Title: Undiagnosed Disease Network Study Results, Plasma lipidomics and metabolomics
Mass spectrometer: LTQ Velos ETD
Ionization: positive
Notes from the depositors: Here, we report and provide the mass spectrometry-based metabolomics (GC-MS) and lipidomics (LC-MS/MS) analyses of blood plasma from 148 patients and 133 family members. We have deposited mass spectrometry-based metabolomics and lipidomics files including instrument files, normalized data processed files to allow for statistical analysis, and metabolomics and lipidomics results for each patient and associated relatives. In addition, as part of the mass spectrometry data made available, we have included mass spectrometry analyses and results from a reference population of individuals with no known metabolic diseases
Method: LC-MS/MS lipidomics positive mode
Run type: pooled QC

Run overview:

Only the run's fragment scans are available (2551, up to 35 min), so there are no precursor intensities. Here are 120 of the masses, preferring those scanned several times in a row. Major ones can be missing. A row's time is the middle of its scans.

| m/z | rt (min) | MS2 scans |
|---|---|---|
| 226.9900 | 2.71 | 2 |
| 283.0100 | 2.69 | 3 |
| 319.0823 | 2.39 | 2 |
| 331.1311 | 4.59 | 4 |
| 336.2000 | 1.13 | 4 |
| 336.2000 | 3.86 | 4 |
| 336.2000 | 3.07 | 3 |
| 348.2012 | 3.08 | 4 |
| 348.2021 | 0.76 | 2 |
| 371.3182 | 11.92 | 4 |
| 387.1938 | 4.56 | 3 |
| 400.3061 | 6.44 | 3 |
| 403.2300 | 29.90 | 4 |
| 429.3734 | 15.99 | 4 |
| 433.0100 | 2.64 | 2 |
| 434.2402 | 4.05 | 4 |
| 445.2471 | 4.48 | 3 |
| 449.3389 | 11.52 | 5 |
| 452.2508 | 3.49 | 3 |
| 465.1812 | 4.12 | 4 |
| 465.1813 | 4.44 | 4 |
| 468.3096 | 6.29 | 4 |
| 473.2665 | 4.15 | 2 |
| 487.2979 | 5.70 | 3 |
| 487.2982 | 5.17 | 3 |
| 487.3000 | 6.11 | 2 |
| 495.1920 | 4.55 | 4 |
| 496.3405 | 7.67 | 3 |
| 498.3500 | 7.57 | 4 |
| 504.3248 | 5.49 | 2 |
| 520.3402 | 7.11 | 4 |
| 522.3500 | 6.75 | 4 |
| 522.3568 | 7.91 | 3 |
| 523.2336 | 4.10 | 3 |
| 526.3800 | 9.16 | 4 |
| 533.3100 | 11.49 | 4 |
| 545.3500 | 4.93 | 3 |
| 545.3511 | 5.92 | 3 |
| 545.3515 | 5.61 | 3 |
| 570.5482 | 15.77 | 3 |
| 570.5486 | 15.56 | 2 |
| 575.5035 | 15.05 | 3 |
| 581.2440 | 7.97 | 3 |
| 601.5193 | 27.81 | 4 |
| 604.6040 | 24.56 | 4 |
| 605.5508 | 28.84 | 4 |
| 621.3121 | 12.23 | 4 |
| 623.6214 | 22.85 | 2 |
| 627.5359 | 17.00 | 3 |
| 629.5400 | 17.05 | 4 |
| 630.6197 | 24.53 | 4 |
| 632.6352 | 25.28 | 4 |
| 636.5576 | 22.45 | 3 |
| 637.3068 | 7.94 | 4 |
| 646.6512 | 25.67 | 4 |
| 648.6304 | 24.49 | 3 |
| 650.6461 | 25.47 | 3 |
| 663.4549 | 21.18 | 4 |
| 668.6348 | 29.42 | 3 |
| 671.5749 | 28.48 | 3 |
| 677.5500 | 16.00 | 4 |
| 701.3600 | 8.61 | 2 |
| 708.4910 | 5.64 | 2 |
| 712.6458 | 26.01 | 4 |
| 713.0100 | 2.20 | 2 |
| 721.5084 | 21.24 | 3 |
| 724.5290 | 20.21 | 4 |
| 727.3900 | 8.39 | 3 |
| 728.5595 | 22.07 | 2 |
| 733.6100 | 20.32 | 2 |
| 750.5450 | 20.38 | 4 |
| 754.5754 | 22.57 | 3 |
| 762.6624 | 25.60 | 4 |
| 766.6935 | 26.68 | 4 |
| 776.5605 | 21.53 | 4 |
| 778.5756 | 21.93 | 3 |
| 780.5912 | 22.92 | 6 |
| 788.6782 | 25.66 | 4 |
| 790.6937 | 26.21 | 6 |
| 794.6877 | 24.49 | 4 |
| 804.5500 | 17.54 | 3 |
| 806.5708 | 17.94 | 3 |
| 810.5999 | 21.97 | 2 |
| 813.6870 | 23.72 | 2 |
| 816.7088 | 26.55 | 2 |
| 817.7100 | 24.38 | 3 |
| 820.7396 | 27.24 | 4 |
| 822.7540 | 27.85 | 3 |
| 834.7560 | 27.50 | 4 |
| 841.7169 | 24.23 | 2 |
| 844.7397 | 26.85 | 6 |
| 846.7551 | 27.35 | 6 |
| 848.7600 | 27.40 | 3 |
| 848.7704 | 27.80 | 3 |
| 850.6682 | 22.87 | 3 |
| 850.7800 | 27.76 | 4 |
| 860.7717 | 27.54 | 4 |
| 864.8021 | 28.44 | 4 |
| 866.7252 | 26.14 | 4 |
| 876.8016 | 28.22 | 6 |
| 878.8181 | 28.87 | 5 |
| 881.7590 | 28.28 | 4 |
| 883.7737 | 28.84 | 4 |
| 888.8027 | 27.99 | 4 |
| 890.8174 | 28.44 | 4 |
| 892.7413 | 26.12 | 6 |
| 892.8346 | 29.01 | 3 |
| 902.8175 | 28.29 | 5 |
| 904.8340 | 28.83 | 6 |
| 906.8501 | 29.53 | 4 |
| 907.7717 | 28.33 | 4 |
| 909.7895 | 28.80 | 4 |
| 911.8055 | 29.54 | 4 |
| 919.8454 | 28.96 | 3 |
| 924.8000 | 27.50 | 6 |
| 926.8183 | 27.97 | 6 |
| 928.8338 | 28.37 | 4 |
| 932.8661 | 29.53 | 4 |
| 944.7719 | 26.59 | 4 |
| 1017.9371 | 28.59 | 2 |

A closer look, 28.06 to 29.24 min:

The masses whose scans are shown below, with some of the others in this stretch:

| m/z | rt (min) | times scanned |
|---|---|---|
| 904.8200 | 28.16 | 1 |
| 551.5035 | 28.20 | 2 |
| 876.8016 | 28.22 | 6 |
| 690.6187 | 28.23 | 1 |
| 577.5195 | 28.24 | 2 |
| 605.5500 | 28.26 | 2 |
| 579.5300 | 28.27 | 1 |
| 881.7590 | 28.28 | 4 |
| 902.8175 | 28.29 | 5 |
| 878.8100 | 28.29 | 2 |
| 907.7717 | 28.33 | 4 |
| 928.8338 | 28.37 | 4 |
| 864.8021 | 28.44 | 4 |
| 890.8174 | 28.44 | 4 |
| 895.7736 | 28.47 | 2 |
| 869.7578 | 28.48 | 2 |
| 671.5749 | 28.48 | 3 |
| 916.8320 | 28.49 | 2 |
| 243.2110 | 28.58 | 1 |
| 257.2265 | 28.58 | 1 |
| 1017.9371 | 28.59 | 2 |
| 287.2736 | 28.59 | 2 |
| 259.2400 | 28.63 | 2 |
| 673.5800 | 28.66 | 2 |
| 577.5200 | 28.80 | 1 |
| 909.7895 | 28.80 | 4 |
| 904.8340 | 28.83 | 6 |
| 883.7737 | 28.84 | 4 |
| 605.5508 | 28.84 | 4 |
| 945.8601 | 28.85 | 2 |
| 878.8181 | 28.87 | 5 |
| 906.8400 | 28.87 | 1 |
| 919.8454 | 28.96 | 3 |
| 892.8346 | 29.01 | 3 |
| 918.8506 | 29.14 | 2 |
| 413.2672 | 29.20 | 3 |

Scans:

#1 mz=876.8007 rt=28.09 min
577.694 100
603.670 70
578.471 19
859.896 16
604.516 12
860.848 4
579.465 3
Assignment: Tentative composition C55H106NO6+. This scan alone may not settle the call.

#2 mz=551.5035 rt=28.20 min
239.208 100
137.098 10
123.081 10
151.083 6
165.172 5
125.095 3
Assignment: Tentative composition C35H67O4+. This scan alone may not settle the call.

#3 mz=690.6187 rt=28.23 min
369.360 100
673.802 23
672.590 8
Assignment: Tentative composition C47H80NO2+. Class: Steroids and steroid derivatives.

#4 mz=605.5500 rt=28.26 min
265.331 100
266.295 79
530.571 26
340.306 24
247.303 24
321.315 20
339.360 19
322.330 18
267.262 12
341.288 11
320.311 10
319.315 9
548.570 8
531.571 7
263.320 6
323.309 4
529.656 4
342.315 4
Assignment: Composition C39H73O4+; not identified further. This scan alone may not settle the call.

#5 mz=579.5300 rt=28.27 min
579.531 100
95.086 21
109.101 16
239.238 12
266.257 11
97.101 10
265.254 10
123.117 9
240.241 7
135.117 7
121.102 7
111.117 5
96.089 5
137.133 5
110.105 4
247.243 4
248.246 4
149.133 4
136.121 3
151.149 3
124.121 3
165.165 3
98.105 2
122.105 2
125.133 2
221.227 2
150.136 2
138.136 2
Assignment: Low-mass fragments fit 165.165 C12H21+, 151.149 C11H19+, 149.133 C11H17+, 137.133 C10H17+, 135.117 C10H15+, 125.133 C9H17+, 123.117 C9H15+, 121.102 C9H13+, 111.117 C8H15+, 109.101 C8H13+, 97.101 C7H13+, 95.086 C7H11+.

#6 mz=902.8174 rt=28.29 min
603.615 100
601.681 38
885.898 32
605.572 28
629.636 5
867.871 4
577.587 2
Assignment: Tentative composition C57H108NO6+. This scan alone may not settle the call.

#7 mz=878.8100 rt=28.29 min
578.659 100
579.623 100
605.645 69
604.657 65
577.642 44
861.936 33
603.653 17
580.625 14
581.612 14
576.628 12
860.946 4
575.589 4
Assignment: Tentative composition C55H106NO6+. The selected precursor is its M+2 isotope peak.

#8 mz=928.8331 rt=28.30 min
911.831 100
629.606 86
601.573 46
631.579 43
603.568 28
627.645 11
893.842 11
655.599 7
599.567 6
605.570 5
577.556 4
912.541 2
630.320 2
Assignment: Composition C59H110NO6+; not identified further. This scan alone may not settle the call.

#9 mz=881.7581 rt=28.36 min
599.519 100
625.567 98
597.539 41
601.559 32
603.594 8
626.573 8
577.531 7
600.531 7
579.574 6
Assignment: Composition C55H102NaO6+; not identified further. This scan alone may not settle the call.

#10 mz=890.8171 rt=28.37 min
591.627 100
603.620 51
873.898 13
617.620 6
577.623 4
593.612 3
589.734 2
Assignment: Composition C56H108NO6+; not identified further. This scan alone may not settle the call.

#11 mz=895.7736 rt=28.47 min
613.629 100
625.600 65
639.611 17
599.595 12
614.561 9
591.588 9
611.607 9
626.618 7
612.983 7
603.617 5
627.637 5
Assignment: C56H104NaO6+; most likely C56H104O6 as [M+Na]+. No structure assigned. Class: Glycerolipids. This scan alone may not settle the call.
Fragment ions:
m/z 591.588 C43H75+
m/z 639.611 C44H79O2+

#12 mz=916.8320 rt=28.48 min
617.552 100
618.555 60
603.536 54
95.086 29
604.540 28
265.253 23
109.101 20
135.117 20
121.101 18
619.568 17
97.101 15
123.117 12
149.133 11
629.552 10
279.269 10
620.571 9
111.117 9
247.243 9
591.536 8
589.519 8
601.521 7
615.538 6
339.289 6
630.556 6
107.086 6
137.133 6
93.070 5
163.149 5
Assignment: Lipid: TG 55:3 (C58H106O6, [M+NH4]+).
Fragment ions:
m/z 93.070 C7H9+
m/z 95.086 C7H11+
m/z 97.101 C7H13+
m/z 107.086 C8H11+
m/z 109.101 C8H13+
m/z 111.117 C8H15+
m/z 121.101 C9H13+
m/z 123.117 C9H15+
m/z 135.117 C10H15+
m/z 137.133 C10H17+
m/z 149.133 C11H17+
m/z 163.149 C12H19+
m/z 247.243 C18H31+
m/z 265.253 C18H33O+
m/z 279.269 C19H35O+
m/z 339.289 C21H39O3+
m/z 589.519 C38H69O4+
m/z 591.536 C38H71O4+
m/z 601.521 C39H69O4+
m/z 603.536 C39H71O4+
m/z 615.538 C40H71O4+
m/z 617.552 C40H73O4+
m/z 619.568 C40H75O4+
m/z 629.552 C41H73O4+

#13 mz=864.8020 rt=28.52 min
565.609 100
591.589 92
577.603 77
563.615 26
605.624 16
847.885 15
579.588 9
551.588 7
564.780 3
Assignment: Tentative composition C54H106NO6+. This scan alone may not settle the call.

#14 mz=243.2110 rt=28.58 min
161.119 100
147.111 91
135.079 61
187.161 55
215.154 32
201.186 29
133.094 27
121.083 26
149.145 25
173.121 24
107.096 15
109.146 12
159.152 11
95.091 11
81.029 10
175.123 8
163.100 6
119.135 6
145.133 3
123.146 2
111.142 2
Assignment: Composition C18H27+; not identified further. This scan alone may not settle the call. Some main peaks are unassigned, so the spectrum may be mixed.

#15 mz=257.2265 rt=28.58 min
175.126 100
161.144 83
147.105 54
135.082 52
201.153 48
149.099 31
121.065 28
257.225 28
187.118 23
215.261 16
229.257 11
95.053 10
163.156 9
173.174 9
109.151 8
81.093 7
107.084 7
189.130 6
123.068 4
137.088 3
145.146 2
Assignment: Composition C19H29+; not identified further. This scan alone may not settle the call. Some main peaks are unassigned, so the spectrum may be mixed.

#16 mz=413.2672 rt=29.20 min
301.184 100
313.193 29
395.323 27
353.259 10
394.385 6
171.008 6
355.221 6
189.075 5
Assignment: Tentative composition C24H38NaO4+. This scan alone may not settle the call.

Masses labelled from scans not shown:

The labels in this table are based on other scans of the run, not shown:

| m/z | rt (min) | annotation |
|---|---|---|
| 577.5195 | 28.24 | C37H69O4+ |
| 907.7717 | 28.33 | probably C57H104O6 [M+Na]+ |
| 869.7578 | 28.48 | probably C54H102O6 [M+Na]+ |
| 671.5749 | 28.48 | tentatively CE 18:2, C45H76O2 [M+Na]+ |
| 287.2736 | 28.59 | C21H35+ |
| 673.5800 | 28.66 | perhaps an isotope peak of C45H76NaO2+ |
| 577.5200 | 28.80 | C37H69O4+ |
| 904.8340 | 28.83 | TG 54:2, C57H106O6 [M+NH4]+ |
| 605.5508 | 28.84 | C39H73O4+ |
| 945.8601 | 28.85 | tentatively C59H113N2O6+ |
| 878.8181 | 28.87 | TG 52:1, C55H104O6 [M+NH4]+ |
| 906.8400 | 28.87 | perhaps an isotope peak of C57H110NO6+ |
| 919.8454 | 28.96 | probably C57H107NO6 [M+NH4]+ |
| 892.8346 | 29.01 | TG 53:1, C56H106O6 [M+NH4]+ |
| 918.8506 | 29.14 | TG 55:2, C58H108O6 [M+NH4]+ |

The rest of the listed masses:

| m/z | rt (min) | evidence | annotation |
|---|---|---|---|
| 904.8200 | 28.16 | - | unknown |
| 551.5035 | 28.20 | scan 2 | tentatively C35H67O4+ |
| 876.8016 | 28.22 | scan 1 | tentatively C55H106NO6+ |
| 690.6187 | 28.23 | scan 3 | tentatively C47H80NO2+ |
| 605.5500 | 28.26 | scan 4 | probably C39H73O4+ |
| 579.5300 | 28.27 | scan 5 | unknown |
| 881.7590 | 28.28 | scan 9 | probably C55H102NaO6+ |
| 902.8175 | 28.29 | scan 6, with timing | probably [M+NH4]+ of the molecule that gives 907.7717 (C57H104O6) |
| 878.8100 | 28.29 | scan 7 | perhaps an isotope peak of C55H106NO6+ |
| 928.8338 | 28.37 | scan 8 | probably C59H110NO6+ |
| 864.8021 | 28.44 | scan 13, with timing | probably [M+NH4]+ of the molecule that gives 869.7578 (C54H102O6) |
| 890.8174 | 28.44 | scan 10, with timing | probably [M+NH4]+ of the molecule that gives 895.7736 (C56H104O6) |
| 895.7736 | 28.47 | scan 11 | probably C56H104O6 [M+Na]+ |
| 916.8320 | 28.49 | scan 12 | TG 55:3, C58H106O6 [M+NH4]+ |
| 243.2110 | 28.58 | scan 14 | probably C18H27+ (the spectrum may be mixed) |
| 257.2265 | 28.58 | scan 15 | probably C19H29+ (the spectrum may be mixed) |
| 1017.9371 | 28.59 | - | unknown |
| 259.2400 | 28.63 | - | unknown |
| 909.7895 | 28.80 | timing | probably [M+Na]+ of the molecule that gives 904.8340 (TG 54:2) |
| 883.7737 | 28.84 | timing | probably [M+Na]+ of the molecule that gives 878.8181 (TG 52:1) |
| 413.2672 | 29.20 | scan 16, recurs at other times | tentatively C24H38NaO4+ (perhaps background, or a peak's tail) |

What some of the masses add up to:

- At 28.33 min, 2 masses probably come from one molecule, C57H104O6: 907.7717 [M+Na]+ and 902.8175 [M+NH4]+.
- At 28.47 min, 2 masses probably come from one molecule, C56H104O6: 895.7736 [M+Na]+ and 890.8174 [M+NH4]+.
- At 28.48 min, 2 masses probably come from one molecule, C54H102O6: 869.7578 [M+Na]+ and 864.8021 [M+NH4]+.
- At 28.83 min, 2 masses probably come from one molecule, TG 54:2 (C57H106O6): 904.8340 [M+NH4]+ and 909.7895 [M+Na]+.
- At 28.87 min, 2 masses probably come from one molecule, TG 52:1 (C55H104O6): 878.8181 [M+NH4]+ and 883.7737 [M+Na]+.